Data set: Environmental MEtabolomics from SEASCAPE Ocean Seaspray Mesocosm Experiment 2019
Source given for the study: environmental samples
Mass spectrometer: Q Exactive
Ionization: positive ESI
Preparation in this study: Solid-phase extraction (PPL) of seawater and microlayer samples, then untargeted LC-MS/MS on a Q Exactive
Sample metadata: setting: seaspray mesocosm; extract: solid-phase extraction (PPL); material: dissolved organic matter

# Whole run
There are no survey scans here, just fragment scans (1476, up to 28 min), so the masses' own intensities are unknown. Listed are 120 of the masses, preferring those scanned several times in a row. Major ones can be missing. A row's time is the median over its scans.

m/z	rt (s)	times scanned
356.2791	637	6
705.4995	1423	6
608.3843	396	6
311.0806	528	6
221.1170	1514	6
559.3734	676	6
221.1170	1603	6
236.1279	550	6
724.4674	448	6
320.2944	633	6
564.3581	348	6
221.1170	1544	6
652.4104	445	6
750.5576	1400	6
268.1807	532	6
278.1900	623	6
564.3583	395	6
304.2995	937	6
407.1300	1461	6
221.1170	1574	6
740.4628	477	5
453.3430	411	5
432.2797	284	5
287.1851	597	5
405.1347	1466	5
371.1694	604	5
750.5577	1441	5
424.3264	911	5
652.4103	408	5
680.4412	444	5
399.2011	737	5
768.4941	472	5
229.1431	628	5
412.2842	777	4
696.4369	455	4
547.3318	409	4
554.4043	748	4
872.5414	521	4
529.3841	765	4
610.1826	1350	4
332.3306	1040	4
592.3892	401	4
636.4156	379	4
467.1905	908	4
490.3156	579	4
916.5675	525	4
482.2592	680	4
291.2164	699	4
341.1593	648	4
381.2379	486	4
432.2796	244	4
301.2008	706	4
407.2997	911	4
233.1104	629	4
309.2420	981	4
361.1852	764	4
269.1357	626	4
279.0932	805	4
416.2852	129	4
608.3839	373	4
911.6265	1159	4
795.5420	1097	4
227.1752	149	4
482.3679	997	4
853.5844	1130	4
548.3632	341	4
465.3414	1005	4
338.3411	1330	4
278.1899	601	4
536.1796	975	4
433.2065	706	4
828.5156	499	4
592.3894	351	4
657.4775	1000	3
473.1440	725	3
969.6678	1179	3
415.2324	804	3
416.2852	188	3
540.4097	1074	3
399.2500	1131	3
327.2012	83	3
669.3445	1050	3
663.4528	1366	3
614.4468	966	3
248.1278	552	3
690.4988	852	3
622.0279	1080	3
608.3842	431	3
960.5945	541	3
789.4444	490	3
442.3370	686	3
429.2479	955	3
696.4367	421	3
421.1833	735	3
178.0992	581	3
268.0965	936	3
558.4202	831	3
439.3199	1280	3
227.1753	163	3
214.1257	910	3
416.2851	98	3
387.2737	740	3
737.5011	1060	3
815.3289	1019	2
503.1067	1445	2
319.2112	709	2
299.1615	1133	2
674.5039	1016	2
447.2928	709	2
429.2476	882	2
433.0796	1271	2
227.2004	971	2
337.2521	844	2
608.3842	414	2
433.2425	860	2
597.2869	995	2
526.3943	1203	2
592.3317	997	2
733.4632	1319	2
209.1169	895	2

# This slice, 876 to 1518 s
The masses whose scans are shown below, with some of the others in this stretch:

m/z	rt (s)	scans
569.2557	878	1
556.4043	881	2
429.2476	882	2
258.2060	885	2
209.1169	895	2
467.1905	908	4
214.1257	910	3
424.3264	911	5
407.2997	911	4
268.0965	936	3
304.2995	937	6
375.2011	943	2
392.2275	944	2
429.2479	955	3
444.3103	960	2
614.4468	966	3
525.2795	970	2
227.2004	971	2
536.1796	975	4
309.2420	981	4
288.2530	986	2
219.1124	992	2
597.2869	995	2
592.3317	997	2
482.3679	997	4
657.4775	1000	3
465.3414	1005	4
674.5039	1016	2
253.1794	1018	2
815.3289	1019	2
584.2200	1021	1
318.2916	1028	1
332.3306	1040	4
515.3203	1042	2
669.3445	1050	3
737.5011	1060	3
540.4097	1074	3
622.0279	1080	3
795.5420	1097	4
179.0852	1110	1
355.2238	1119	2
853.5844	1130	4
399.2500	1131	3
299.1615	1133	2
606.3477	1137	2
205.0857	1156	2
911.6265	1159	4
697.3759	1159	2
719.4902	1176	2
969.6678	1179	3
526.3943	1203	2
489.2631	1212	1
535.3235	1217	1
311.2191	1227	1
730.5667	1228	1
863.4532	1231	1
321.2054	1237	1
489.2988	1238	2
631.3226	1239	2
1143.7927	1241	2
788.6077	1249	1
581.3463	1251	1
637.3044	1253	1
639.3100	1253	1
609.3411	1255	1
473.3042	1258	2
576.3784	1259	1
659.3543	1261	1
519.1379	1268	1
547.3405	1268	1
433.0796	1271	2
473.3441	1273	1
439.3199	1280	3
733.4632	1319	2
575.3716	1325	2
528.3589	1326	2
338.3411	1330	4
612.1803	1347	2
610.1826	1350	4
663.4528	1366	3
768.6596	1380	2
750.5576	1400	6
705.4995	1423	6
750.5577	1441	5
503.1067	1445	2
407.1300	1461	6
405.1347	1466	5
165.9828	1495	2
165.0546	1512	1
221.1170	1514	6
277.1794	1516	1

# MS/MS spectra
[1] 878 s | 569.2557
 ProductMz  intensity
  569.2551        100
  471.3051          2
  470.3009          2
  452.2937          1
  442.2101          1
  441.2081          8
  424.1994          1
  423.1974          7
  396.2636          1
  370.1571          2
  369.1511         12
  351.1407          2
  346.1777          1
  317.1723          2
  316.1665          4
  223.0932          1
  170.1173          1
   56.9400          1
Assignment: C26H42NaO12+; most likely C26H42O12 as [M+Na]+. No structure assigned. Likely class: Carboxylic acids and derivatives.
Chance of each structure for C26H42O12 [M+Na]+: O=C(O)CCCCC(=O)OCCCCOC(=O)CCCCC(=O)OCCCCOC(=O)CCCCC(=O)O (in silico): 0.11; CCCCOC(=O)C(C)OC(=O)C(C)OC(=O)CCCCC(=O)OC(C)C(=O)OC(C)C(=O)OCCCC: 0.04; not listed: 0.85
Annotated peaks: 223.0932 C10H16NaO4+; 351.1407 C16H24NaO7+; 369.1511 C16H26NaO8+; 423.1974 C20H32NaO8+ (C6H10O4 lost); 441.2081 C20H34NaO9+ (C6H8O3 lost); 569.2551 C26H42NaO12+ (precursor)

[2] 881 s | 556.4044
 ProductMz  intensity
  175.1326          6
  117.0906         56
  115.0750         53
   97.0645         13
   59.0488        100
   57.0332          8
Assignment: C27H58NO10+; most likely C27H54O10 as [M+NH4]+. No structure assigned. Likely class: Organooxygen compounds.
Chance of each structure for C27H54O10 [M+NH4]+: CC(O)COC(C)COC(C)COC(C)COC(C)COC(C)COC(C)COC(C)COCC1CO1 (in silico): 0.11; CC(CO)OCC(C)OCC(C)OCC(C)OCC(C)OCC(C)OCC(C)OCC(C)OCC1CO1 (in silico): 0.03; not listed: 0.86
Annotated peaks: 57.0332 C3H5O+; 59.0488 C3H7O+; 97.0645 C6H9O+; 115.0750 C6H11O2+; 117.0906 C6H13O2+; 175.1326 C9H19O3+

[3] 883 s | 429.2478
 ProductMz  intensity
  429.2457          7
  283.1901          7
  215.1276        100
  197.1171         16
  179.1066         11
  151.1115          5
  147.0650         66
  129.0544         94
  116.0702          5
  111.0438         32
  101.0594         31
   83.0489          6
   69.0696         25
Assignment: Composition C22H37O8+; not identified further.
Annotated peaks: 69.0696 C5H9+; 83.0489 C5H7O+; 101.0594 C5H9O2+; 111.0438 C6H7O2+; 129.0544 C6H9O3+; 147.0650 C6H11O4+; 151.1115 C10H15O+; 179.1066 C11H15O2+; 197.1171 C11H17O3+; 215.1276 C11H19O4+; 283.1901 C16H27O4+ (C6H10O4 lost); 429.2457 C22H37O8+ (precursor)

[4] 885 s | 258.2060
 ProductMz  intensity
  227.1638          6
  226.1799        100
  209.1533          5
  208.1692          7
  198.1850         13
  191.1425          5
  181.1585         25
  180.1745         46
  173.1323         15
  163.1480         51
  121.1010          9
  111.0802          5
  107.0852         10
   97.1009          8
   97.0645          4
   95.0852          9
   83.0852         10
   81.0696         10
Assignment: C14H28NO3+; most likely C14H27NO3 as [M+H]+. No structure assigned. Likely class: Fatty Acyls.
Chance of each structure for C14H27NO3 [M+H]+: COC(=O)CCCCCCCCCCCC(N)=O (in silico): 0.09; 14-amino-14-oxotetradecanoic acid, NC(=O)CCCCCCCCCCCCC(=O)O (in silico): 0.03; not listed: 0.88
Annotated peaks: 81.0696 C6H9+ (C8H19NO3 lost); 83.0852 C6H11+ (C8H17NO3 lost); 95.0852 C7H11+ (C7H17NO3 lost); 97.0645 C6H9O+ (C8H19NO2 lost); 97.1009 C7H13+ (C7H15NO3 lost); 107.0852 C8H11+; 111.0802 C7H11O+ (C7H17NO2 lost); 121.1010 C9H13+; 163.1480 C12H19+; 173.1323 C13H17+; 180.1745 C12H22N+ (C2H6O3 lost); 181.1585 C12H21O+ (C2H7NO2 lost); 191.1425 C13H19O+; 198.1850 C12H24NO+ (C2H4O2 lost); 208.1692 C13H22NO+; 209.1533 C13H21O2+; 226.1799 C13H24NO2+ (CH4O lost); 227.1638 C13H23O3+ (CH5N lost)

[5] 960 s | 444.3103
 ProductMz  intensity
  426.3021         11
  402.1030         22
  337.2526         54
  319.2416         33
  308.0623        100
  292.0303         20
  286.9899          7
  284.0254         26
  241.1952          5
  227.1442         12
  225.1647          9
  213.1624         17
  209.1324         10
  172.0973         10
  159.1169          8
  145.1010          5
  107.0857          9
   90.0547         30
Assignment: Ion formula probably C27H42NO4+.

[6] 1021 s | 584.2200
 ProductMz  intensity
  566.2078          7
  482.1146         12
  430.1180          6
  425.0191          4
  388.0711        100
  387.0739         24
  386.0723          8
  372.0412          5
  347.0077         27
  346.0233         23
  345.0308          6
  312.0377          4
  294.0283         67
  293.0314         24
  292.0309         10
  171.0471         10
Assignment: No confident match or formula.

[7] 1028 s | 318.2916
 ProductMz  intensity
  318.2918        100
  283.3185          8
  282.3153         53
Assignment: C19H41ClN+; most likely C19H40ClN as [M+H]+. No structure assigned. Likely class: Organonitrogen compounds. This scan alone may not settle the call.
Annotated peaks: 282.3153 C19H40N+ (HCl lost); 318.2918 C19H41ClN+ (precursor)

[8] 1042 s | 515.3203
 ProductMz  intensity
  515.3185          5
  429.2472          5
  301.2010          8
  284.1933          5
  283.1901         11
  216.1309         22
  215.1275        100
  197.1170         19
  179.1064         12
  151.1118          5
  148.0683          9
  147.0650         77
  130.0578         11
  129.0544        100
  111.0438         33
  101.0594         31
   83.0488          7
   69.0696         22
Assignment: Formula candidates: C27H47O9+, score 0.57. Top candidate: [M+H]+ of C27H46O9. Under C27H47O9+: assigned product ions: 429.2472 C22H37O8+, 301.2010 C16H29O5+, 283.1901 C16H27O4+, 215.1275 C11H19O4+, 197.1170 C11H17O3+, 179.1064 C11H15O2+, 151.1118 C10H15O+, 147.0650 C6H11O4+, 129.0544 C6H9O3+, 111.0438 C6H7O2+, 101.0594 C5H9O2+, 83.0488 C5H7O+, 69.0696 C5H9+.

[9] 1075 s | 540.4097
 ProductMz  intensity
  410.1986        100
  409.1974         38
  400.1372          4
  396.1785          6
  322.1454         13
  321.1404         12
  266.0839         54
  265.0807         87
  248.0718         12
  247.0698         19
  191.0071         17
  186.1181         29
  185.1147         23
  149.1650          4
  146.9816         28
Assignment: Composition C27H58NO9+; not identified further. This scan alone may not settle the call. Some main peaks are unassigned, so the spectrum may be mixed.

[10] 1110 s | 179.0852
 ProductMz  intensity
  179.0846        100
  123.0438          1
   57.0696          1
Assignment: Ion formula probably C14H11+. Possibly formed in the source.

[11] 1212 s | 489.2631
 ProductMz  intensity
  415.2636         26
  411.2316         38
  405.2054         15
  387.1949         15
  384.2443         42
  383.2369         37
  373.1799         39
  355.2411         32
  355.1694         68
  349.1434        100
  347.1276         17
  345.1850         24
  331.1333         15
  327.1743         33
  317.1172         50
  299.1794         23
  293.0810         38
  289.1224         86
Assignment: Formula candidates: C31H37O5+, score 0.80. Under C31H37O5+: fragments: 415.2636 C29H35O2+, 411.2316 C29H31O2+, 405.2054 C26H29O4+, 387.1949 C26H27O3+, 383.2369 C28H31O+, 373.1799 C25H25O3+, 355.2411 C27H31+, 355.1694 C25H23O2+, 349.1434 C22H21O4+, 347.1276 C22H19O4+, 345.1850 C24H25O2+, 331.1333 C22H19O3+, 327.1743 C24H23O+, 317.1172 C21H17O3+, 299.1794 C23H23+, 293.0810 C18H13O4+, 289.1224 C20H17O2+. Neutral losses: C2H2O3 to 415.2636.

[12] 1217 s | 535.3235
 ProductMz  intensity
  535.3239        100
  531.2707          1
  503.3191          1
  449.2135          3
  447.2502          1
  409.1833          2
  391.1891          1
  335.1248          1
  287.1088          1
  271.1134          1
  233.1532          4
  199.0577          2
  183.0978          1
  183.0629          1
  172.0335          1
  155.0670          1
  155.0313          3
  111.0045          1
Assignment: C28H48NaO8+; most likely C28H48O8 as [M+Na]+. No structure assigned. Likely class: Benzene and substituted derivatives.
Annotated peaks: 111.0045 C3H4NaO3+; 155.0313 C5H8NaO4+; 155.0670 C6H12NaO3+; 183.0629 C7H12NaO4+; 199.0577 C7H12NaO5+; 233.1532 C15H21O2+; 287.1088 C11H20NaO7+; 409.1833 C19H30NaO8+ (C9H18 lost); 449.2135 C22H34NaO8+ (C6H14 lost); 535.3239 C28H48NaO8+ (precursor)

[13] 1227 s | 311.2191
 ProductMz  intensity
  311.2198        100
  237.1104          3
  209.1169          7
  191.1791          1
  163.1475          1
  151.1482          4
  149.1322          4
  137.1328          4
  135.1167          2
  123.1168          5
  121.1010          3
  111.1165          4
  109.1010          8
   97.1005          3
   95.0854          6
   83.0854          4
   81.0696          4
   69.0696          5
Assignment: C16H32NaO4+; most likely C16H32O4 as [M+Na]+. No structure assigned. This scan alone may not settle the call.
Annotated peaks: 69.0696 C5H9+; 81.0696 C6H9+; 83.0854 C6H11+; 95.0854 C7H11+; 97.1005 C7H13+; 109.1010 C8H13+; 111.1165 C8H15+; 121.1010 C9H13+; 123.1168 C9H15+; 135.1167 C10H15+; 137.1328 C10H17+; 149.1322 C11H17+; 151.1482 C11H19+; 163.1475 C12H19+; 191.1791 C14H23+; 311.2198 C16H32NaO4+ (precursor)

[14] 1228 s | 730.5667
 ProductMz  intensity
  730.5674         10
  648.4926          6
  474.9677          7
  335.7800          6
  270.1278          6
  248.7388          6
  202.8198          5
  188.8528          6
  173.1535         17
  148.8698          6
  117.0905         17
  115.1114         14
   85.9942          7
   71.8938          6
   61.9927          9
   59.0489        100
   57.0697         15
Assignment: C37H80NO12+; most likely C37H76O12 as [M+NH4]+. No structure assigned. Likely class: Organooxygen compounds.
Chance of each structure for C37H76O12 [M+NH4]+: CCCCOCC(C)OCC(C)OCC(C)OCC(C)OCC(C)OCC(C)OCC(C)OCC(C)OCC(C)OCC(C)OCC(C)O: 0.35; CCCCOC(C)COC(C)COC(C)COC(C)COC(C)COC(C)COC(C)COC(C)COC(C)COC(C)COC(C)CO: 0.20; CCCCOCCCOCCCOCCCOCCCOCCCOCCCOCCCOCCCOCCCOCCCOCCCO: 0.03; not listed: 0.42
Annotated peaks: 57.0697 C4H9+; 59.0489 C3H7O+; 115.1114 C7H15O+; 117.0905 C6H13O2+; 173.1535 C10H21O2+; 730.5674 C37H80NO12+ (precursor)

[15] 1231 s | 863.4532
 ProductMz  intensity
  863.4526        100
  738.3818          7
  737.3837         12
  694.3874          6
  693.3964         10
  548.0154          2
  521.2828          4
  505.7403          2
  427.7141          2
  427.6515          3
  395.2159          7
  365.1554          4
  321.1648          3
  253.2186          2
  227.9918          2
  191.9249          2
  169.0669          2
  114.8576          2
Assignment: Ion formula probably C47H68NaO13+. Another ion of the same compound would help confirm this.

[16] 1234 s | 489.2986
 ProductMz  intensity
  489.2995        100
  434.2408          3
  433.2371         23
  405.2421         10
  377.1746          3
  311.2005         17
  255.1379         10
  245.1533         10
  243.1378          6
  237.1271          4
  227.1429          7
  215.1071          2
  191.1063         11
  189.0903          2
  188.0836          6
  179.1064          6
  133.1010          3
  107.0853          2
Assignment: Ion formula probably C32H41O4+.
Annotated peaks: 107.0853 C8H11+; 133.1010 C10H13+; 179.1064 C11H15O2+; 188.0836 C12H12O2+•; 189.0903 C12H13O2+; 191.1063 C12H15O2+; 215.1071 C14H15O2+; 227.1429 C16H19O+; 237.1271 C17H17O+; 243.1378 C16H19O2+; 245.1533 C16H21O2+; 255.1379 C17H19O2+; 311.2005 C21H27O2+ (C11H14O2 lost); 377.1746 C24H25O4+ (C8H16 lost); 405.2421 C27H33O3+ (C5H8O lost); 433.2371 C28H33O4+ (C4H8 lost); 489.2995 C32H41O4+ (precursor)

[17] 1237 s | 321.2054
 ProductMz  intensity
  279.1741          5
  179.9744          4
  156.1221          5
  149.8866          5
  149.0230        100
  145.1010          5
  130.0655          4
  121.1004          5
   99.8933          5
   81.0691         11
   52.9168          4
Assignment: Ion formula probably C19H29O4+. Likely class: Benzene and substituted derivatives.
Chance of each structure for C19H28O4 [M+H]+: 2-undecoxycarbonylbenzoic acid, CCCCCCCCCCCOC(=O)c1ccccc1C(=O)O: 0.12; 2-(2,8-dimethylnonan-4-yloxycarbonyl)benzoic acid, CC(C)CCCC(CC(C)C)OC(=O)c1ccccc1C(=O)O: 0.04; not listed: 0.84
Annotated peaks: 81.0691 C6H9+; 121.1004 C9H13+; 145.1010 C11H13+ (C8H16O4 lost); 149.0230 C8H5O3+ (C11H24O lost)

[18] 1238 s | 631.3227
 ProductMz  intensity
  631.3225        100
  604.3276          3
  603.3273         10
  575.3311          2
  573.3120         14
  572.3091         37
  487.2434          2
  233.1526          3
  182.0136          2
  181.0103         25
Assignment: Ion formula probably C36H48NaO8+.
Annotated peaks: 181.0103 C6H6NaO5+; 233.1526 C15H21O2+; 487.2434 C29H36NaO5+ (C7H12O3 lost); 572.3091 C34H45NaO6+•; 603.3273 C35H48NaO7+ (CO lost); 631.3225 C36H48NaO8+ (precursor)

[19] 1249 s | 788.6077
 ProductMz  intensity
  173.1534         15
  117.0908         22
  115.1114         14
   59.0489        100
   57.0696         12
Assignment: C40H86NO13+; most likely C40H82O13 as [M+NH4]+. No structure assigned.
Chance of each structure for C40H82O13 [M+NH4]+: CCCCOCC(C)OCC(C)OCC(C)OCC(C)OCC(C)OCC(C)OCC(C)OCC(C)OCC(C)OCC(C)OCC(C)OCC(C)O: 0.40; CCCCOC(C)COC(C)COC(C)COC(C)COC(C)COC(C)COC(C)COC(C)COC(C)COC(C)COC(C)COC(C)CO: 0.26; not listed: 0.34
Annotated peaks: 57.0696 C4H9+; 59.0489 C3H7O+; 115.1114 C7H15O+; 117.0908 C6H13O2+; 173.1534 C10H21O2+

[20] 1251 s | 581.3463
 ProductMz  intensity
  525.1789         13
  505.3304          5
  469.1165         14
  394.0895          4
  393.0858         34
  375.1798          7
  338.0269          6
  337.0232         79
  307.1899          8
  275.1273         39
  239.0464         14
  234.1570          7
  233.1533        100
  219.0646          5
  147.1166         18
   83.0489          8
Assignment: Ion formula probably C35H49O7+.
Annotated peaks: 83.0489 C5H7O+; 147.1166 C11H15+; 219.0646 C12H11O4+; 233.1533 C15H21O2+; 275.1273 C16H19O4+; 307.1899 C18H27O4+; 375.1798 C21H27O6+; 505.3304 C33H45O4+ (C2H4O3 lost)

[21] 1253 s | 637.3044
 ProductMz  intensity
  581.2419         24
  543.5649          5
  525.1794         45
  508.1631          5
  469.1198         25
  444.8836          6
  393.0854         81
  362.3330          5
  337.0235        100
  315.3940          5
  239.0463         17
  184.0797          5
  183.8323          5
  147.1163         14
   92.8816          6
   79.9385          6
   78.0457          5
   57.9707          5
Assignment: [M+H]+ of C33H50O8P2; best candidate, uncertain: CC(C)(C)c1ccc(OP2(=O)OCC3(CO2)COP(=O)(Oc2ccc(C(C)(C)C)cc2C(C)(C)C)OC3)c(C(C)(C)C)c1.
Chance of each structure for C33H50O8P2 [M+H]+: CC(C)(C)c1ccc(OP2(=O)OCC3(CO2)COP(=O)(Oc2ccc(C(C)(C)C)cc2C(C)(C)C)OC3)c(C(C)(C)C)c1: 0.61; not listed: 0.39
Annotated peaks: 147.1163 C11H15+; 239.0463 C11H12O4P+; 337.0235 C11H15O8P2+; 393.0854 C15H23O8P2+; 525.1794 C25H35O8P2+ (C8H16 lost); 581.2419 C29H43O8P2+ (C4H8 lost)

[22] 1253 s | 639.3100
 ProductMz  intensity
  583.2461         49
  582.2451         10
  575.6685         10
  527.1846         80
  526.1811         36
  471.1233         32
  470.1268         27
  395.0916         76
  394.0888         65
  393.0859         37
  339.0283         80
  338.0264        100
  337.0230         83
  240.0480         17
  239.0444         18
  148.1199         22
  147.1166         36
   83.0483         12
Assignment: Neutral losses: C4H8 to 583.2461. Low-mass fragments fit 147.1166 C11H15+.

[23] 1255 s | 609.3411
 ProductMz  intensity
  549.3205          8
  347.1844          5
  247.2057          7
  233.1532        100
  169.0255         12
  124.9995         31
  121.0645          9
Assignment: Ion formula probably C36H49O8+.
Annotated peaks: 121.0645 C8H9O+; 233.1532 C15H21O2+; 247.2057 C17H27O+; 347.1844 C20H27O5+; 549.3205 C34H45O6+ (C2H4O2 lost)

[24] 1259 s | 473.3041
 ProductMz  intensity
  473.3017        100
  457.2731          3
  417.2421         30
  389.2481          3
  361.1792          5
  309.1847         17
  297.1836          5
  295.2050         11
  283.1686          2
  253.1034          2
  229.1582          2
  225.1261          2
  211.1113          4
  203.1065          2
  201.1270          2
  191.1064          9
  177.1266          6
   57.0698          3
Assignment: Formula candidates: C32H41O3+, score 0.78. Top candidate: [M+H]+ of C32H40O3. Under C32H41O3+: fragments: 457.2731 C31H37O3+, 417.2421 C28H33O3+, 361.1792 C24H25O3+, 309.1847 C21H25O2+, 297.1836 C20H25O2+, 295.2050 C21H27O+, 283.1686 C19H23O2+, 229.1582 C16H21O+, 225.1261 C16H17O+, 211.1113 C15H15O+, 203.1065 C13H15O2+, 201.1270 C14H17O+, 191.1064 C12H15O2+, 177.1266 C12H17O+, 57.0698 C4H9+. Neutral losses: C4H8 to 417.2421.

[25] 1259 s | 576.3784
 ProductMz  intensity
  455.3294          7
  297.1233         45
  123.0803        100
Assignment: Formula candidates: C35H50N3O4+, score 0.14. Low-mass fragments fit 123.0803 C8H11O+.

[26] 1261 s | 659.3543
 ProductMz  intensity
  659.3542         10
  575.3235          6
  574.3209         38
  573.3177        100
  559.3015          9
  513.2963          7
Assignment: Ion formula probably C38H52NaO8+. Another ion of the same compound would help confirm this.
Annotated peaks: 513.2963 C32H42NaO4+ (C6H10O4 lost); 559.3015 C33H44NaO6+ (C5H8O2 lost); 573.3177 C34H46NaO6+ (C4H6O2 lost); 659.3542 C38H52NaO8+ (precursor)

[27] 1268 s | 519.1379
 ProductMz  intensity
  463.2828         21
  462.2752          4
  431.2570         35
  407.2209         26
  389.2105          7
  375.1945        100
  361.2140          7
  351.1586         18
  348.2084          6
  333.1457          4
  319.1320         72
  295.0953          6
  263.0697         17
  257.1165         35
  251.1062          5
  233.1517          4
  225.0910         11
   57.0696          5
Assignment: Reads as siloxane background ion. This scan alone may not settle the call.

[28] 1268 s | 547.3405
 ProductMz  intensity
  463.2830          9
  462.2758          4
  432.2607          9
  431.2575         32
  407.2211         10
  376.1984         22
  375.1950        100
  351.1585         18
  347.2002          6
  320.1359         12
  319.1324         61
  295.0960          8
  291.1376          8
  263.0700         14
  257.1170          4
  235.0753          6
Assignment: Formula candidates: C35H47O5+, score 0.45.

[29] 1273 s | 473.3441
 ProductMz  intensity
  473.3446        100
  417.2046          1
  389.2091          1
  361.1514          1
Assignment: Composition C24H50NaO7+; not identified further. Another ion of the same compound would help confirm this.

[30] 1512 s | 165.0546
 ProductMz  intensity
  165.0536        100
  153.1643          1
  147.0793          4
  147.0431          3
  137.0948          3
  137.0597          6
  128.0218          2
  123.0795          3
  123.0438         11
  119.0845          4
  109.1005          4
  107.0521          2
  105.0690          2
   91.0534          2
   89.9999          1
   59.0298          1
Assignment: Ion formula probably C9H9O3+.

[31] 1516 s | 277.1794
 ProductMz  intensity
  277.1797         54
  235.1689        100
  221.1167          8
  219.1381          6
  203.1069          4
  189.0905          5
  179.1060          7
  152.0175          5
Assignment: C17H25O3+; most likely C17H24O3 as [M+H]+. No structure assigned.
Chance of each structure for C17H24O3 [M+H]+: (3,6-ditert-butyl-2-formylphenyl) acetate, CC(=O)Oc1c(C(C)(C)C)ccc(C(C)(C)C)c1C=O: 0.09; (2,6-ditert-butyl-4-formylphenyl) acetate, CC(=O)Oc1c(C(C)(C)C)cc(C=O)cc1C(C)(C)C: 0.04; CC(=O)OC=C1C=C(C(C)(C)C)C(=O)C(C(C)(C)C)=C1: 0.03; not listed: 0.84
Annotated peaks: 179.1060 C11H15O2+ (C6H10O lost); 189.0905 C12H13O2+ (C5H12O lost); 203.1069 C13H15O2+ (C4H10O lost); 219.1381 C14H19O2+ (C3H6O lost); 221.1167 C13H17O3+ (C4H8 lost); 235.1689 C15H23O2+ (C2H2O lost); 277.1797 C17H25O3+ (precursor)

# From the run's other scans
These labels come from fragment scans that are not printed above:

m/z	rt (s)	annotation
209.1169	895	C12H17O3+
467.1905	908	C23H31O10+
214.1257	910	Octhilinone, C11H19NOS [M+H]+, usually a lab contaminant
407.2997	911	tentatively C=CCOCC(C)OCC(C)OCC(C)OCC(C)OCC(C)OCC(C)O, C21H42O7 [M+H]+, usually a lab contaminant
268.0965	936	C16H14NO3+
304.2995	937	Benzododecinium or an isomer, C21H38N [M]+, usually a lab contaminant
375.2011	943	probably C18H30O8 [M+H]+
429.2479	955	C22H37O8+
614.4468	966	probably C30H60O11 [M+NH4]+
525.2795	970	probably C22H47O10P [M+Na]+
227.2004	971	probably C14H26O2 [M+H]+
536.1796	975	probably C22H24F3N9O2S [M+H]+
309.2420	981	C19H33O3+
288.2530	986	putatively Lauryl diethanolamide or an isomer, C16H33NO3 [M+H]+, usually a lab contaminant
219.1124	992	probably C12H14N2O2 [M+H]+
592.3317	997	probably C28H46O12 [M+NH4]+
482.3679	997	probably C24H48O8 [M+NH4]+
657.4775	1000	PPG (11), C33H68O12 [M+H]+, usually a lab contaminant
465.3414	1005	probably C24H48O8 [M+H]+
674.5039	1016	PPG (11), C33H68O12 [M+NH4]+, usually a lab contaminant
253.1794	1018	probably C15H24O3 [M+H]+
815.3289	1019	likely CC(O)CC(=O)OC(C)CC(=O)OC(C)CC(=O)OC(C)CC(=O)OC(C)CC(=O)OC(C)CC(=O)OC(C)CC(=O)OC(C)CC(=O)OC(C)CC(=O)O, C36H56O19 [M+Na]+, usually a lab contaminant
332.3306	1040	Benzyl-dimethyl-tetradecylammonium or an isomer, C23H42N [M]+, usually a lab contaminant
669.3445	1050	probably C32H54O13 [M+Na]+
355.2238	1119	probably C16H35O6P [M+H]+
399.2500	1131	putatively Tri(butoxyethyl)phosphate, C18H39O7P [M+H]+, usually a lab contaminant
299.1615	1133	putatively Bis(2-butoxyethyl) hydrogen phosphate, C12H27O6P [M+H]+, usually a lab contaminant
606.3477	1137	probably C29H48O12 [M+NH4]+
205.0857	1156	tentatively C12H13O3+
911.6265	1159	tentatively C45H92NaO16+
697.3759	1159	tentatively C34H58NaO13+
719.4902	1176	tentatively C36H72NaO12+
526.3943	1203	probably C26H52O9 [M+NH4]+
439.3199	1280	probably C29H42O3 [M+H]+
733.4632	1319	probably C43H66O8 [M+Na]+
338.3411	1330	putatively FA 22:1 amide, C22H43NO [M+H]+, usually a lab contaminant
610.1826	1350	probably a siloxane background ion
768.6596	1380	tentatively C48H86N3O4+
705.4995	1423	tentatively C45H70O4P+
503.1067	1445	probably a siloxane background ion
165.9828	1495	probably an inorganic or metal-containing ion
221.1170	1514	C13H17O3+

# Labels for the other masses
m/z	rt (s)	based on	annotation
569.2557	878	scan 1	probably C26H42O12 [M+Na]+
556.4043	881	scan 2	probably C27H54O10 [M+NH4]+
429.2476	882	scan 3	C22H37O8+
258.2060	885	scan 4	probably C14H27NO3 [M+H]+
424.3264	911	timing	probably [M+NH4]+ of the molecule that gives 407.2997 (tentatively C=CCOCC(C)OCC(C)OCC(C)OCC(C)OCC(C)OCC(C)O), usually a lab contaminant
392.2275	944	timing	probably [M+NH4]+ of the molecule that gives 375.2011 (C18H30O8)
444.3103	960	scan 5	tentatively C27H42NO4+
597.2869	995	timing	probably [M+Na]+ of the molecule that gives 592.3317 (C28H46O12)
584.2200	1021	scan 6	not assigned
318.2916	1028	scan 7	probably C19H40ClN [M+H]+
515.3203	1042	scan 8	not assigned
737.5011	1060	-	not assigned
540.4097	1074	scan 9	probably C27H58NO9+ (the spectrum may be mixed)
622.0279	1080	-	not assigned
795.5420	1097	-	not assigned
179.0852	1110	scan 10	tentatively C14H11+
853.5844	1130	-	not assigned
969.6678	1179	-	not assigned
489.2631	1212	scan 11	not assigned
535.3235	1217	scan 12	probably C28H48O8 [M+Na]+
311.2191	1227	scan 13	probably C16H32O4 [M+Na]+
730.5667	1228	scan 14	probably C37H76O12 [M+NH4]+
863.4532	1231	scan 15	tentatively C47H68NaO13+
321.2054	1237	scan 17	tentatively C19H29O4+
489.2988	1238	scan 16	tentatively C32H41O4+
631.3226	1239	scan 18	tentatively C36H48NaO8+
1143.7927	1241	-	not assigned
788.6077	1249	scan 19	probably C40H82O13 [M+NH4]+
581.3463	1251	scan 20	tentatively C35H49O7+
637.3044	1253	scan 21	tentatively CC(C)(C)c1ccc(OP2(=O)OCC3(CO2)COP(=O)(Oc2ccc(C(C)(C)C)cc2C(C)(C)C)OC3)c(C(C)(C)C)c1, C33H50O8P2 [M+H]+, usually a lab contaminant
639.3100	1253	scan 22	not assigned
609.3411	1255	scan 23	tentatively C36H49O8+
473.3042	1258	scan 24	not assigned
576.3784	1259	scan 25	not assigned
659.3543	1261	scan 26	tentatively C38H52NaO8+
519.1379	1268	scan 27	probably a siloxane background ion
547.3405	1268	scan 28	not assigned
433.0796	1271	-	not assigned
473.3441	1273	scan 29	probably C24H50NaO7+
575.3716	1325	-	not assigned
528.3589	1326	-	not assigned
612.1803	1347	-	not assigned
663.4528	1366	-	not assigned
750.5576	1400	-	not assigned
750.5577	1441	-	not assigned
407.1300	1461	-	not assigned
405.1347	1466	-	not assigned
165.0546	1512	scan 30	tentatively C9H9O3+
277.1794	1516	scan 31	probably C17H24O3 [M+H]+

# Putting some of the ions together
- At 911 s, 2 masses probably come from one molecule, tentatively C=CCOCC(C)OCC(C)OCC(C)OCC(C)OCC(C)OCC(C)O (C21H42O7), usually a lab contaminant: 407.2997 [M+H]+ and 424.3264 [M+NH4]+.
- At 943 s, 2 masses probably come from one molecule, C18H30O8: 375.2011 [M+H]+ and 392.2275 [M+NH4]+.
- At 997 s, 2 masses probably come from one molecule, C28H46O12: 592.3317 [M+NH4]+ and 597.2869 [M+Na]+.